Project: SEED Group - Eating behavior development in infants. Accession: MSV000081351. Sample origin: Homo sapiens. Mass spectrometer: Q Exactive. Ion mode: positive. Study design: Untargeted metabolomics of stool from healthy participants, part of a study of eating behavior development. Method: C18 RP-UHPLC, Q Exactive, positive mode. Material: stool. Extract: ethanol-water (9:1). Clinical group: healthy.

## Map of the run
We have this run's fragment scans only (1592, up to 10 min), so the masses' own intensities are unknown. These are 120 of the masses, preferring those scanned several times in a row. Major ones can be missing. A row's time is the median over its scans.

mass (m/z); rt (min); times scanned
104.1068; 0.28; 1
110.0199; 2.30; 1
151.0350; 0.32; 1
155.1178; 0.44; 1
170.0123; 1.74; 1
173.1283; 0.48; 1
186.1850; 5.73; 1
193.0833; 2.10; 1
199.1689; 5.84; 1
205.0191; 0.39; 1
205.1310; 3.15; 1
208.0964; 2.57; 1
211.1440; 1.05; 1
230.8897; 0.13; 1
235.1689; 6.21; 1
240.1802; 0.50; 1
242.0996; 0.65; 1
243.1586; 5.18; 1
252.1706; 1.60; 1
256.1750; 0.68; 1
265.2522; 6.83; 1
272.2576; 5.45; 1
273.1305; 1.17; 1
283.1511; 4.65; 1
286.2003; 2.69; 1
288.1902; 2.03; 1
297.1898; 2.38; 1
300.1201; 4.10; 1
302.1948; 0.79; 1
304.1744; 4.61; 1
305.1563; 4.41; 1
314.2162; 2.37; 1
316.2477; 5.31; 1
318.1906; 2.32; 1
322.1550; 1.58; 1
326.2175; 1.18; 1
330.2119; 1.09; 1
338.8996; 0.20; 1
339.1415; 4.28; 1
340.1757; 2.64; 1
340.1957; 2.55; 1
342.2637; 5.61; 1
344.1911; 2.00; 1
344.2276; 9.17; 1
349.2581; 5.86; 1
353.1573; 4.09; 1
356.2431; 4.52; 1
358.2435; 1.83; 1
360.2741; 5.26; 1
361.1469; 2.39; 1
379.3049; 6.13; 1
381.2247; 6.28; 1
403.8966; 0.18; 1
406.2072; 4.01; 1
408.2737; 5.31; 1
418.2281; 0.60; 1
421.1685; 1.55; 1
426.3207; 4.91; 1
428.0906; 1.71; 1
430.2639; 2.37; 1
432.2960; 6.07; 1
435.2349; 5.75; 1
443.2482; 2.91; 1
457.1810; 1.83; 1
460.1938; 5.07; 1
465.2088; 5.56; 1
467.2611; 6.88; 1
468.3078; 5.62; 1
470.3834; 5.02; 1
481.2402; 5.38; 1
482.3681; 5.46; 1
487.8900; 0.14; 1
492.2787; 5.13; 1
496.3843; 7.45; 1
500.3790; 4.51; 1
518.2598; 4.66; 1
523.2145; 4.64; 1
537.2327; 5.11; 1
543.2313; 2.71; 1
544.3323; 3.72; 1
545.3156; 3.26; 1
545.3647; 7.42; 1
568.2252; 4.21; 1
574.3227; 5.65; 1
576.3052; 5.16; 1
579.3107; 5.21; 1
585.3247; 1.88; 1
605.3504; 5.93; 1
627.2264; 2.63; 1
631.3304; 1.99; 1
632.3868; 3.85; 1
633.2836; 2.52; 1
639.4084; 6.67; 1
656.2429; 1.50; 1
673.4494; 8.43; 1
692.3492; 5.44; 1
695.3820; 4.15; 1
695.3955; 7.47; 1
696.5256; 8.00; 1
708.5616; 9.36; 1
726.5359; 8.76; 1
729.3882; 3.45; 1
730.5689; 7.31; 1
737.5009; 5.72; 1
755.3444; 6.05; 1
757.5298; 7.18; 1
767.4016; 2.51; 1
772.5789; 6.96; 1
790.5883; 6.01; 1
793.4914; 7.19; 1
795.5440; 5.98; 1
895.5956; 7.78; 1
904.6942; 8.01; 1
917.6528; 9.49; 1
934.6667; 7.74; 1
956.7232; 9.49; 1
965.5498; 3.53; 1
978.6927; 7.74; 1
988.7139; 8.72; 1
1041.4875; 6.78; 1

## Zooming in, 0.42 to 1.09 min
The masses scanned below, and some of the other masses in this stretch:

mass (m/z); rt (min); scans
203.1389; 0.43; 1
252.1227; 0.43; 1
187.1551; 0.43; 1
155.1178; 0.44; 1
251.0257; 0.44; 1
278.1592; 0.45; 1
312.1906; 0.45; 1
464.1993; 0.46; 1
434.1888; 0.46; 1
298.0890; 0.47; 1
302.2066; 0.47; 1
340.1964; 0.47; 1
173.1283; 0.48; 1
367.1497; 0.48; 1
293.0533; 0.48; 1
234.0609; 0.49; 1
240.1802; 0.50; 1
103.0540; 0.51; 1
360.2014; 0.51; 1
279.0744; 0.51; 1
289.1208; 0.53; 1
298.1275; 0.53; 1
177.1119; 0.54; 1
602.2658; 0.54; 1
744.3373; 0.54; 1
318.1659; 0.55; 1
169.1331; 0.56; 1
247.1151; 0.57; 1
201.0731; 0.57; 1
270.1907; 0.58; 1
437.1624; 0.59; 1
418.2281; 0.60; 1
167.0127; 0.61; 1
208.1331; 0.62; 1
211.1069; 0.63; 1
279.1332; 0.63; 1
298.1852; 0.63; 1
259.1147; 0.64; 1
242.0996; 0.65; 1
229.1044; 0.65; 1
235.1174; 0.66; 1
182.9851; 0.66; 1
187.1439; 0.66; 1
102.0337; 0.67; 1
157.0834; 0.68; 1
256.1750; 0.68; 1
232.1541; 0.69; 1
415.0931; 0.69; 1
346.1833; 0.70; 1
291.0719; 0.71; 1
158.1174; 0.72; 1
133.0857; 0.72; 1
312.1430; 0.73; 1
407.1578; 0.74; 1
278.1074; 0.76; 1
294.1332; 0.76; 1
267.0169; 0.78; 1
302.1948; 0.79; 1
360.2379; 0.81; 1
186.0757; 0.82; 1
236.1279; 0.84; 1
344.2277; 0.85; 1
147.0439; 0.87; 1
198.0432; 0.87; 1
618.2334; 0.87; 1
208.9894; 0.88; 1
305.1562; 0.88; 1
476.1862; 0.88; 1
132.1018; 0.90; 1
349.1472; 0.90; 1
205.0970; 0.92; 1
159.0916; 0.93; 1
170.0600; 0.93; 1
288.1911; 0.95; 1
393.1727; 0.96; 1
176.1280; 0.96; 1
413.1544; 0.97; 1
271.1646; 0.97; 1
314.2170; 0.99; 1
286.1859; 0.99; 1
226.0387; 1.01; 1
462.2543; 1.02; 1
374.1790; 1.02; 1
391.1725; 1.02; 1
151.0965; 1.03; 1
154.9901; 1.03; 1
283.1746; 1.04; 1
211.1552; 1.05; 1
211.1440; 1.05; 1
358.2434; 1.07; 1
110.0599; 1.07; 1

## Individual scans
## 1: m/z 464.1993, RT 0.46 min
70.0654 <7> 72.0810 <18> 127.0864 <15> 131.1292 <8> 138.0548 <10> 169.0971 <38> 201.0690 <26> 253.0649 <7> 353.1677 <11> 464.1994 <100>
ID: Candidate ion formulas, none certain: C26H30N3O3S+ 0.77; C18H26N9O6+ 0.15. The first would be C26H29N3O3S as [M+H]+. Under C26H30N3O3S+: fragments: 353.1677 C21H25N2OS+, 169.0971 C8H13N2O2+, 138.0548 C7H8NO2+, 127.0864 C6H11N2O+, 72.0810 C4H10N+, 70.0654 C4H8N+.

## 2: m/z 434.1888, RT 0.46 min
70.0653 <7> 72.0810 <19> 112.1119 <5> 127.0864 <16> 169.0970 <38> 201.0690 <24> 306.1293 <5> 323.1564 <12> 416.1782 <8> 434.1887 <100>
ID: Likely formula C17H31N5O4S2 ([M+H]+, ion C17H32N5O4S2+). Likely class: Carboxylic acids and derivatives.
Fragment ions: 70.0653: C4H8N+; 72.0810: C4H10N+; 112.1119: C7H14N+; 127.0864: C6H11N2O+; 169.0970: C8H13N2O2+; 306.1293: C12H24N3O2S2+ loss of C5H8N2O2; 323.1564: C12H27N4O2S2+ loss of C5H5NO2; 416.1782: C17H30N5O3S2+ loss of H2O; 434.1887: C17H32N5O4S2+ precursor

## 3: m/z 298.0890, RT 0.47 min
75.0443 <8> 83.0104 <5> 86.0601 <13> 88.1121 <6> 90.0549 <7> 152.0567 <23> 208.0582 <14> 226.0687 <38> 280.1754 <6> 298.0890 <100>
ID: Tentative composition C11H17NNaO7+.
Fragment ions: 75.0443: C3H7O2+; 83.0104: C2H4NaO2+; 86.0601: C4H8NO+; 88.1121: C5H14N+; 90.0549: C3H8NO2+; 208.0582: C8H11NNaO4+ loss of C3H6O3; 226.0687: C8H13NNaO5+ loss of C3H4O2; 298.0890: C11H17NNaO7+ precursor

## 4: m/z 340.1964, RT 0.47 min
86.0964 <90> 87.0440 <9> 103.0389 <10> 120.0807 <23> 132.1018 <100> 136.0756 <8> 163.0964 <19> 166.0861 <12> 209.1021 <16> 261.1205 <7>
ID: Tentative composition C14H30NO8+.
Fragment ions: 86.0964: C5H12N+; 87.0440: C4H7O2+; 103.0389: C4H7O3+; 120.0807: C8H10N+; 132.1018: C6H14NO2+; 136.0756: C8H10NO+; 163.0964: C7H15O4+ loss of C7H15NO4; 166.0861: C9H12NO2+; 209.1021: C8H17O6+ loss of C6H13NO2

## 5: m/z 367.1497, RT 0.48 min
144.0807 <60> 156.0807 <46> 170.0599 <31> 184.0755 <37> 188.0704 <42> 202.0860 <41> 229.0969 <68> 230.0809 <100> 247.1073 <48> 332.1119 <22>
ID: Precursor loses H2O + NH3 to 332.1119. Candidate ion formulas, none certain: C17H23N2O7+ 0.92. The first would be C17H22N2O7 as [M+H]+. Under C17H23N2O7+: peaks explained: 332.1119 C17H18NO6+, 247.1073 C13H15N2O3+, 230.0809 C13H12NO3+, 229.0969 C13H13N2O2+, 202.0860 C12H12NO2+, 188.0704 C11H10NO2+, 184.0755 C12H10NO+, 170.0599 C11H8NO+, 156.0807 C11H10N+, 144.0807 C10H10N+.

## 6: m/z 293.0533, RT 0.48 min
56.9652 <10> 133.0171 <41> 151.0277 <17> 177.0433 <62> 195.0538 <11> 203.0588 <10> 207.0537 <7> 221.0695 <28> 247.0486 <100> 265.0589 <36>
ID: Likely calcium adduct ion: CaC9H17O8+.

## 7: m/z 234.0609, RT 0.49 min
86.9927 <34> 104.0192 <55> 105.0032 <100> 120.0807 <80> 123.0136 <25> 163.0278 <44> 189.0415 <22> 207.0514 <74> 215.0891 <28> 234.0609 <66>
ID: No confident match or formula.

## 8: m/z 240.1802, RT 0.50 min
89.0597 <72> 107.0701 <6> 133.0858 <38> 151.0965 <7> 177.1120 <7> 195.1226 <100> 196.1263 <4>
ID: [M+NH4]+ of C10H22O5, probably 3,6,9,12-Tetraoxatetradecan-1-ol, CCOCCOCCOCCOCCO. Likely class: Organooxygen compounds.
Fragment ions: 89.0597: C4H9O2+; 107.0701: C4H11O3+ (piece *OCCOCCO); 151.0965: C6H15O4+ (piece *OCCOCCOCCO); 177.1120: C8H17O4+; 195.1226: C8H19O5+ loss of C2H7N
Structure candidates for C10H22O5 [M+NH4]+, most likely first: 73% 3,6,9,12-Tetraoxatetradecan-1-ol, CCOCCOCCOCCOCCO; 27% not listed

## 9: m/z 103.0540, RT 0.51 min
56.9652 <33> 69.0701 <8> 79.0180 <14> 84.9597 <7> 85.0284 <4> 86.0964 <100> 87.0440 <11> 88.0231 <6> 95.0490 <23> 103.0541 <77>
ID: Unknown.

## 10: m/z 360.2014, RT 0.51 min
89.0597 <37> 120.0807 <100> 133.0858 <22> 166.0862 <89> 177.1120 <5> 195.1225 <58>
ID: Candidate ion formulas, none certain: C17H30NO7+ 0.89. Under C17H30NO7+: assigned ions: 195.1225 C8H19O5+, 177.1120 C8H17O4+, 166.0862 C9H12NO2+, 89.0597 C4H9O2+.

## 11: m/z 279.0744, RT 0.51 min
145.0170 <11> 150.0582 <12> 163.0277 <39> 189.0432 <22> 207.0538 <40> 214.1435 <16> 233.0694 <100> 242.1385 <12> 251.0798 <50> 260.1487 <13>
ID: Precursor loses CO to 251.0798, CH2O2 to 233.0694.

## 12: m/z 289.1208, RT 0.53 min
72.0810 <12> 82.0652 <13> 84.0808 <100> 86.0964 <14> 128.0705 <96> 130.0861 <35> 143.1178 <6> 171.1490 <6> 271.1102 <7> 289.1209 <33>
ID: Tentative composition C12H21N2O4S+. Another ion of the same compound would help confirm this.
Fragment ions: 72.0810: C4H10N+; 82.0652: C5H8N+; 84.0808: C5H10N+; 86.0964: C5H12N+; 128.0705: C6H10NO2+ loss of C6H11NO2S; 130.0861: C6H12NO2+ loss of C6H9NO2S; 143.1178: C7H15N2O+ loss of C5H6O3S; 171.1490: C9H19N2O+ loss of C3H2O3S; 271.1102: C12H19N2O3S+ loss of H2O; 289.1209: C12H21N2O4S+ precursor

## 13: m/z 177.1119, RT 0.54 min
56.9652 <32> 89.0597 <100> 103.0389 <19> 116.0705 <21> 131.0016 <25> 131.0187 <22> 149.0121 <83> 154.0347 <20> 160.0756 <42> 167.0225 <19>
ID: Possibly a dimer of the ion at 89.0597. Low-mass fragments fit 116.0705 C5H10NO2+, 103.0389 C4H7O3+, 89.0597 C4H9O2+. Often a marker: 89.0597 (polyethylene glycol unit); isomers are possible.

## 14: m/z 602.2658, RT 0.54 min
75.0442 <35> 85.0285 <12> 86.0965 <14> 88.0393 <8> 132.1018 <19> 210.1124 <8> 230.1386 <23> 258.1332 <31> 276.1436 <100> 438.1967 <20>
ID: Likely formula C24H43NO16 ([M+H]+, ion C24H44NO16+).
Fragment ions: 75.0442: C3H7O2+; 85.0285: C4H5O2+; 86.0965: C5H12N+; 88.0393: C3H6NO2+; 132.1018: C6H14NO2+; 210.1124: C11H16NO3+; 230.1386: C11H20NO4+; 258.1332: C12H20NO5+; 276.1436: C12H22NO6+; 438.1967: C18H32NO11+ loss of C6H12O5

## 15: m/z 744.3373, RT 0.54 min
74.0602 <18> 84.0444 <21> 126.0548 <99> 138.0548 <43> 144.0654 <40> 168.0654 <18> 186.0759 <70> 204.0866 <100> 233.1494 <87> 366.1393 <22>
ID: Low-mass fragments fit 168.0654 C8H10NO3+, 144.0654 C6H10NO3+, 138.0548 C7H8NO2+, 126.0548 C6H8NO2+, 84.0444 C4H6NO+, 74.0602 C3H8NO+. Often a marker: 84.0444 (glutamate or glutamine fragment); isomers are possible.

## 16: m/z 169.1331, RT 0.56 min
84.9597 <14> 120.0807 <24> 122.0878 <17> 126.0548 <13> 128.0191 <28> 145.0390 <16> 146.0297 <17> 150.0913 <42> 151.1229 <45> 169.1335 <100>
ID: Composition C9H17N2O+; not identified further.

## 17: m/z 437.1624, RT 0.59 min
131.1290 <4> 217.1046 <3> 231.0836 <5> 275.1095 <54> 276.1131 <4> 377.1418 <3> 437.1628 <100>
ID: Precursor loses C6H10O5 to 275.1095. Low-mass fragments fit 131.1290 C5H15N4+.

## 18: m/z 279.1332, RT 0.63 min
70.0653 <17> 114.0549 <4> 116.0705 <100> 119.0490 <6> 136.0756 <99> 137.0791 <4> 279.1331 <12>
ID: [M+H]+, C14H18N2O4, NC(Cc1ccc(O)cc1)C(=O)N1CCCC1C(=O)O, tyrosyl-proline [level 2].
Fragment ions: 70.0653: C4H8N+ pyrrolinium (proline/pyrrolidine immonium); 114.0549: C5H8NO2+ (piece *N1CCCC1C(=O)O); 116.0705: C5H10NO2+ (piece *N1CCCC1C(=O)O); 119.0490: C8H7O+ loss of C6H12N2O3; 136.0756: C8H10NO+ tyrosine immonium; 279.1331: C14H19N2O4+ precursor

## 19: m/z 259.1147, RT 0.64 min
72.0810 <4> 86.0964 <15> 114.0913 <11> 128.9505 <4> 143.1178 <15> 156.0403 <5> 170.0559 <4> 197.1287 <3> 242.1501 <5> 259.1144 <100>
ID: Reads as inorganic or metal-containing ion. A better scan would help confirm this.

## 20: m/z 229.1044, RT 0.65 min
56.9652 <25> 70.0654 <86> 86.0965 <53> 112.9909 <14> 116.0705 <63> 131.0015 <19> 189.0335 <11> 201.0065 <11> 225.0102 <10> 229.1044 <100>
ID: Low-mass fragments fit 86.0965 C5H12N+, 70.0654 C4H8N+. Often a marker: 86.0965 (leucine or isoleucine immonium), 70.0654 (proline immonium); isomers are possible.

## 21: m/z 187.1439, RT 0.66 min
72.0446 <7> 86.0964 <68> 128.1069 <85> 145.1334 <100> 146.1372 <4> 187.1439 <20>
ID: Neutral formula C9H18N2O2 ([M+H]+); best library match N-(5-acetamidopentyl)acetamide, SMILES CC(=O)NCCCCCNC(C)=O.
Fragment ions: 72.0446: C3H6NO+ loss of C6H13NO; 86.0964: C5H12N+ loss of C4H7NO2; 128.1069: C7H14NO+ (piece *CCCCCNC(C)=O); 145.1334: C7H17N2O+ loss of C2H2O; 187.1439: C9H19N2O2+ precursor

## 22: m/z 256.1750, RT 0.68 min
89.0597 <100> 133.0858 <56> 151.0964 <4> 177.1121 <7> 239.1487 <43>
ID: C10H22O6, [M+NH4]+: pentaethylene glycol or an isomer (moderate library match). OCCOCCOCCOCCOCCO.
Fragment ions: 89.0597: C4H9O2+; 177.1121: C8H17O4+

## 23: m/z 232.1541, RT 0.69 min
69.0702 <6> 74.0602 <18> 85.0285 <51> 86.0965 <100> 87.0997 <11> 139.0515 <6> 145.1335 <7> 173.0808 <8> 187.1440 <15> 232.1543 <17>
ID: [M+H]+ of CAR 4:0, C11H21NO4 (rule-based lipid annotation).
Fragment ions: 69.0702: C5H9+ loss of C6H13NO4; 74.0602: C3H8NO+ loss of C8H14O3; 85.0285: C4H5O2+ loss of C7H17NO2; 86.0965: C5H12N+ loss of C6H10O4; 173.0808: C8H13O4+ loss of C3H9N; 232.1543: C11H22NO4+ precursor

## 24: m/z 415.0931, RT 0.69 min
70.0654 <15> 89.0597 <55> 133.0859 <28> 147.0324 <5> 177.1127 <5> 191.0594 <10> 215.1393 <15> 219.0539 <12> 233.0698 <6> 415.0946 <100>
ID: Low-mass fragments fit 89.0597 C4H9O2+, 70.0654 C4H8N+. Often a marker: 89.0597 (polyethylene glycol unit), 70.0654 (proline immonium); isomers are possible.

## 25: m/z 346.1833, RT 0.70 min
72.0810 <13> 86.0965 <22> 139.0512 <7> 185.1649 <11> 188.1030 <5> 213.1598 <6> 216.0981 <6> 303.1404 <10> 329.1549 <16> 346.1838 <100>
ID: Tentative composition C12H24N7O5+.
Fragment ions: 72.0810: C4H10N+; 86.0965: C5H12N+; 188.1030: C7H14N3O3+ loss of C5H10N4O2; 216.0981: C8H14N3O4+ loss of C4H10N4O; 303.1404: C10H19N6O5+ loss of C2H5N; 346.1838: C12H24N7O5+ precursor

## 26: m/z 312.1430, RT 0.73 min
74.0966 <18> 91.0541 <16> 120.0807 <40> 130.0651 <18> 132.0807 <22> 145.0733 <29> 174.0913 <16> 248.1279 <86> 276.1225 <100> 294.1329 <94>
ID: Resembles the [M+H]+ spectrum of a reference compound (O=CC(NC(Cc1ccccc1)C(=O)O)C(O)C(O)C(O)CO, m/z 328.1391); the precursor differs by -O. Ion C15H22NO6+, neutral C15H21NO6. The scaffold is a hypothesis.
Fragment ions: 91.0541: C7H7+; 120.0807: C8H10N+ loss of C7H12O6; 130.0651: C9H8N+ loss of C6H14O6; 132.0807: C9H10N+ loss of C6H12O6; 174.0913: C11H12NO+ loss of C4H10O5; 248.1279: C14H18NO3+ loss of CH2O2 + H2O; 276.1225: C15H18NO4+ loss of 2 H2O; 294.1329: C15H20NO5+ loss of H2O

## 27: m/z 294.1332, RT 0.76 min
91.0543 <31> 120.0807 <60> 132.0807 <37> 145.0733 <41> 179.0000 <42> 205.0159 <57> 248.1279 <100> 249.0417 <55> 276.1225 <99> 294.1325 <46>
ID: Comes out with scan 26, and the two masses fit one molecule, C15H21NO6, as [M+H]+ there and [M+H-H2O]+ here. That would make the ion C15H20NO5+.
Fragment ions: 91.0543: C7H7+; 120.0807: C8H10N+ loss of C7H10O5; 132.0807: C9H10N+ loss of C6H10O5; 248.1279: C14H18NO3+ loss of CH2O2; 276.1225: C15H18NO4+ loss of H2O; 294.1325: C15H20NO5+ precursor

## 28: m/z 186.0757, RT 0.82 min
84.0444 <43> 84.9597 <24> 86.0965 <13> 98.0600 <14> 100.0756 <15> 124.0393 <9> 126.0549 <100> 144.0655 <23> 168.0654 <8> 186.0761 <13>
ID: Composition C8H12NO4+; not identified further.
Fragment ions: 84.0444: C4H6NO+ loss of C4H6O3; 86.0965: C5H12N+ loss of C3O4; 98.0600: C5H8NO+ loss of C3H4O3; 100.0756: C5H10NO+ loss of C3H2O3; 124.0393: C6H6NO2+ loss of C2H6O2; 126.0549: C6H8NO2+ loss of C2H4O2; 144.0655: C6H10NO3+ loss of C2H2O; 168.0654: C8H10NO3+ loss of H2O; 186.0761: C8H12NO4+ precursor

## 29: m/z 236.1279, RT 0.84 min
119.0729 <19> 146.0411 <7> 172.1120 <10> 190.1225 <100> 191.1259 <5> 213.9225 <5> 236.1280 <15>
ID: Likely formula C13H17NO3 ([M+H]+, ion C13H18NO3+). Likely class: Carboxylic acids and derivatives.
Fragment ions: 119.0729: C8H9N+•; 172.1120: C12H14N+ loss of CH2O2 + H2O; 190.1225: C12H16NO+ loss of CH2O2; 236.1280: C13H18NO3+ precursor
Structure candidates for C13H17NO3 [M+H]+, most likely first: 19% CC(=O)C(C)NC(Cc1ccccc1)C(=O)O (in silico); 81% not listed

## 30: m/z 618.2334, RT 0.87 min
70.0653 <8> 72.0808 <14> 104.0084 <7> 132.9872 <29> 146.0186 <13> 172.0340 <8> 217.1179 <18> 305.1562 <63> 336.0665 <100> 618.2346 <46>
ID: Low-mass fragments fit 72.0808 C4H10N+, 70.0653 C4H8N+. Candidate ion formulas, none certain: C24H45NO13PS+ 0.10.

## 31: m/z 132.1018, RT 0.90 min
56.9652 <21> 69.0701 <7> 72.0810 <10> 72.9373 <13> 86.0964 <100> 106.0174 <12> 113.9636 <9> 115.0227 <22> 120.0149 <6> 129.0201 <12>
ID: Composition C6H14NO2+; not identified further. Likely class: Carboxylic acids and derivatives.
Fragment ions: 69.0701: C5H9+ loss of CH5NO2; 72.0810: C4H10N+ loss of C2H4O2; 86.0964: C5H12N+ loss of CH2O2
Structure candidates for C6H13NO2 [M+H]+, most likely first: 7% Leucine, CC(C)CC(N)C(=O)O; 5% Isoleucine, CCC(C)C(N)C(=O)O; 4% Norleucine, CCCCC(N)C(=O)O; 84% not listed

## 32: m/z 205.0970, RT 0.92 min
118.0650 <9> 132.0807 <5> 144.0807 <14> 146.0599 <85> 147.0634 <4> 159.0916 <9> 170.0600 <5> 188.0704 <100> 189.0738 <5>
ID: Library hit: Tryptophan; C11H12N2O2; [M+H]+; O=C(O)C(N)Cc1c[nH]c2ccccc12. The spectrum does not separate it from O=C(O)CNCc1c[nH]c2ccccc12. (Organoheterocyclic compounds > Indoles and derivatives).
Fragment ions: 118.0650: C8H8N+ loss of C3H5NO2; 132.0807: C9H10N+ loss of C2H3NO2; 144.0807: C10H10N+ loss of CH3NO2; 146.0599: C9H8NO+ loss of C2H5NO; 159.0916: C10H11N2+ loss of CH2O2; 170.0600: C11H8NO+ loss of H2O + NH3; 188.0704: C11H10NO2+ loss of NH3

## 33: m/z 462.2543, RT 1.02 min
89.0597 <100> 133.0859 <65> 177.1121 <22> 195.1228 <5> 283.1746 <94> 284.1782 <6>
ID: Likely formula C18H36O12 ([M+NH4]+, ion C18H40NO12+). Likely class: Organooxygen compounds.
Fragment ions: 89.0597: C4H9O2+; 177.1121: C8H17O4+; 195.1228: C8H19O5+; 283.1746: C12H27O7+ loss of C6H13NO5
Structure candidates for C18H36O12 [M+NH4]+, most likely first: 20% OCCOCCOCCOCCOCCOCCOC1OC(CO)C(O)C(O)C1O (in silico); 80% not listed

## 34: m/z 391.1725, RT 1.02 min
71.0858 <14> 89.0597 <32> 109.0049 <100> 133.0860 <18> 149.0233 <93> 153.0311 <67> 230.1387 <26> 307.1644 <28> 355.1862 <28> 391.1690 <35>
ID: Low-mass fragments fit 89.0597 C4H9O2+, 71.0858 C5H11+. Often a marker: 89.0597 (polyethylene glycol unit); isomers are possible.

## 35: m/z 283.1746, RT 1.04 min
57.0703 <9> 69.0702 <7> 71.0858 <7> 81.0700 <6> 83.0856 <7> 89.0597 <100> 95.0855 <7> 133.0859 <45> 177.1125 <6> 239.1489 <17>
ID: Level 3: C12H26O7 | [M+H]+ | Hexaethylene glycol or isomer | OCCOCCOCCOCCOCCOCCO. Compound class: Organic oxygen compounds > Organooxygen compounds.
Fragment ions: 89.0597: C4H9O2+ loss of C8H18O5; 177.1125: C8H17O4+ loss of C4H10O3; 239.1489: C10H23O6+ loss of C2H4O

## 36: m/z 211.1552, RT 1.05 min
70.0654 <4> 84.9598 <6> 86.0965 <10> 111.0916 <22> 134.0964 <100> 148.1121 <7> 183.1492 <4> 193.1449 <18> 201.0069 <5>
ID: Tentative composition C10H19N4O+.
Fragment ions: 70.0654: C4H8N+ loss of C6H11N3O; 86.0965: C5H12N+ loss of C5H7N3O; 111.0916: C6H11N2+ loss of C4H8N2O; 134.0964: C9H12N+ loss of CH7N3O; 193.1449: C10H17N4+ loss of H2O

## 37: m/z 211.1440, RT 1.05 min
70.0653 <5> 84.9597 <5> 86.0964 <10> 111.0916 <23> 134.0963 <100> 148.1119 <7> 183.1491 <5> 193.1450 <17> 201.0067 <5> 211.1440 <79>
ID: Composition C11H19N2O2+; not identified further.
Fragment ions: 70.0653: C4H8N+ loss of C7H11NO2; 86.0964: C5H12N+ loss of C6H7NO2; 111.0916: C6H11N2+ loss of C5H8O2; 134.0963: C9H12N+ loss of C2H7NO2; 148.1119: C10H14N+ loss of CH5NO2; 183.1491: C10H19N2O+ loss of CO; 211.1440: C11H19N2O2+ precursor

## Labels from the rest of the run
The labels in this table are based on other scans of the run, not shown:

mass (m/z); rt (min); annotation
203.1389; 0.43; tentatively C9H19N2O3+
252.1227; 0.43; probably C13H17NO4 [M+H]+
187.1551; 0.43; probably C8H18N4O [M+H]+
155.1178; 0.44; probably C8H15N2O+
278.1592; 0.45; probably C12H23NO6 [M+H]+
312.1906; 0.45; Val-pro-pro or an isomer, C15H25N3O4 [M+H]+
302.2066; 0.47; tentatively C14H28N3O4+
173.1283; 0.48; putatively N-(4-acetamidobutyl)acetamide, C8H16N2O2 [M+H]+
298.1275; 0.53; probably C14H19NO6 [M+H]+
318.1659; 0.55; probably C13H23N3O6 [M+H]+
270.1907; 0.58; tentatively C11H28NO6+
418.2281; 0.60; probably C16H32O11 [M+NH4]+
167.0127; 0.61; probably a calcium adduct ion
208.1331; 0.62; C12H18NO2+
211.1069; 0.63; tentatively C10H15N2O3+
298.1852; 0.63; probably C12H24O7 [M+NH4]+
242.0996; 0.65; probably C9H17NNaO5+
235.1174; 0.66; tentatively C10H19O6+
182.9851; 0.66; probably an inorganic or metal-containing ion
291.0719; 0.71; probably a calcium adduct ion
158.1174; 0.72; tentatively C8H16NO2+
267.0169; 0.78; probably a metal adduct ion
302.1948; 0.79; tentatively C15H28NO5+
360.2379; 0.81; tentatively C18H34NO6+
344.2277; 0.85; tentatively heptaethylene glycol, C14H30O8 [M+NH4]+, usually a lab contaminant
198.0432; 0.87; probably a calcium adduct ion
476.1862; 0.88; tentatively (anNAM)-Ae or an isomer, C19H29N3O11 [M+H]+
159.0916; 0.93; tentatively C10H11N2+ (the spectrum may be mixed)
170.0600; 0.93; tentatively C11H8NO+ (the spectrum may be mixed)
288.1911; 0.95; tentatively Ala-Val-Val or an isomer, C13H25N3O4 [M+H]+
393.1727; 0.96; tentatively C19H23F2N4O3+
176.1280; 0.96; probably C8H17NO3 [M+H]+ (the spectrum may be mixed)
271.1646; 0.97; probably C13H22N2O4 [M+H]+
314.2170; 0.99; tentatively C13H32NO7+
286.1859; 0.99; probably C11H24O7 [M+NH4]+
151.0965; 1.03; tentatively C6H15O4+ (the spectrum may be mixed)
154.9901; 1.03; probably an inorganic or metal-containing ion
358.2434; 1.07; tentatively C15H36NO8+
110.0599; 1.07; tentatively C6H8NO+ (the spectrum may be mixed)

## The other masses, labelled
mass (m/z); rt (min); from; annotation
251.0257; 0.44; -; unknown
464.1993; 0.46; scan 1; unknown
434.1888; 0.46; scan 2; probably C17H31N5O4S2 [M+H]+
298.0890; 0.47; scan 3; tentatively C11H17NNaO7+
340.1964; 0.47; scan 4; tentatively C14H30NO8+
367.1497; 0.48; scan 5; unknown
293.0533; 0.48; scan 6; probably a calcium adduct ion
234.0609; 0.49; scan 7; unknown
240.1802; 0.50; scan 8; likely 3,6,9,12-Tetraoxatetradecan-1-ol, C10H22O5 [M+NH4]+, usually a lab contaminant
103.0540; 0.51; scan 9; unknown
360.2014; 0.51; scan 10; unknown
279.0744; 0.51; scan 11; unknown
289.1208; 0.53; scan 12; tentatively C12H21N2O4S+
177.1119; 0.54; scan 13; unknown
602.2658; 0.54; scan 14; probably C24H43NO16 [M+H]+
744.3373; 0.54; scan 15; unknown
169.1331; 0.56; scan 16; probably C9H17N2O+
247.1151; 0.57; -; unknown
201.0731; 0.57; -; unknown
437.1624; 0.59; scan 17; unknown
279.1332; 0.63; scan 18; putatively tyrosyl-proline, C14H18N2O4 [M+H]+
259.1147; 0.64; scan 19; probably an inorganic or metal-containing ion
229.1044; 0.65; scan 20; unknown
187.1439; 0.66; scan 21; putatively N-(5-acetamidopentyl)acetamide, C9H18N2O2 [M+H]+
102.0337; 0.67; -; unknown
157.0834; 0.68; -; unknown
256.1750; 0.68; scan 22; tentatively pentaethylene glycol or an isomer, C10H22O6 [M+NH4]+, usually a lab contaminant
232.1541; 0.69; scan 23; CAR 4:0, C11H21NO4 [M+H]+
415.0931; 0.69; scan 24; unknown
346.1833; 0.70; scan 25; tentatively C12H24N7O5+
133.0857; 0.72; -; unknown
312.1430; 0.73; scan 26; probably C15H21NO6 [M+H]+
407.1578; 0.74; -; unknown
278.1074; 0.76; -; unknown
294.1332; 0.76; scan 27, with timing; probably [M+H-H2O]+ of the molecule that gives 312.1430 (C15H21NO6)
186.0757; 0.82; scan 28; C8H12NO4+
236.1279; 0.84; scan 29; probably C13H17NO3 [M+H]+
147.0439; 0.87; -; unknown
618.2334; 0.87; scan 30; unknown
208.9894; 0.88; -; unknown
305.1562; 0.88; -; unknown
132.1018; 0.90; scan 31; C6H14NO2+
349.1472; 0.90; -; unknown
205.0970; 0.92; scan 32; putatively Tryptophan or an isomer, C11H12N2O2 [M+H]+
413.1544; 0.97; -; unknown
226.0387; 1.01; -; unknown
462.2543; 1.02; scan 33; probably C18H36O12 [M+NH4]+
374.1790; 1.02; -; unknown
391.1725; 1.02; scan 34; unknown
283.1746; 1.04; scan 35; tentatively Hexaethylene glycol or an isomer, C12H26O7 [M+H]+, usually a lab contaminant
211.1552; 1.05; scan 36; tentatively C10H19N4O+
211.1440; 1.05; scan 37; C11H19N2O2+

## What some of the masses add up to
- At 0.73 min, 2 masses probably come from one molecule, C15H21NO6: 312.1430 [M+H]+ and 294.1332 [M+H-H2O]+.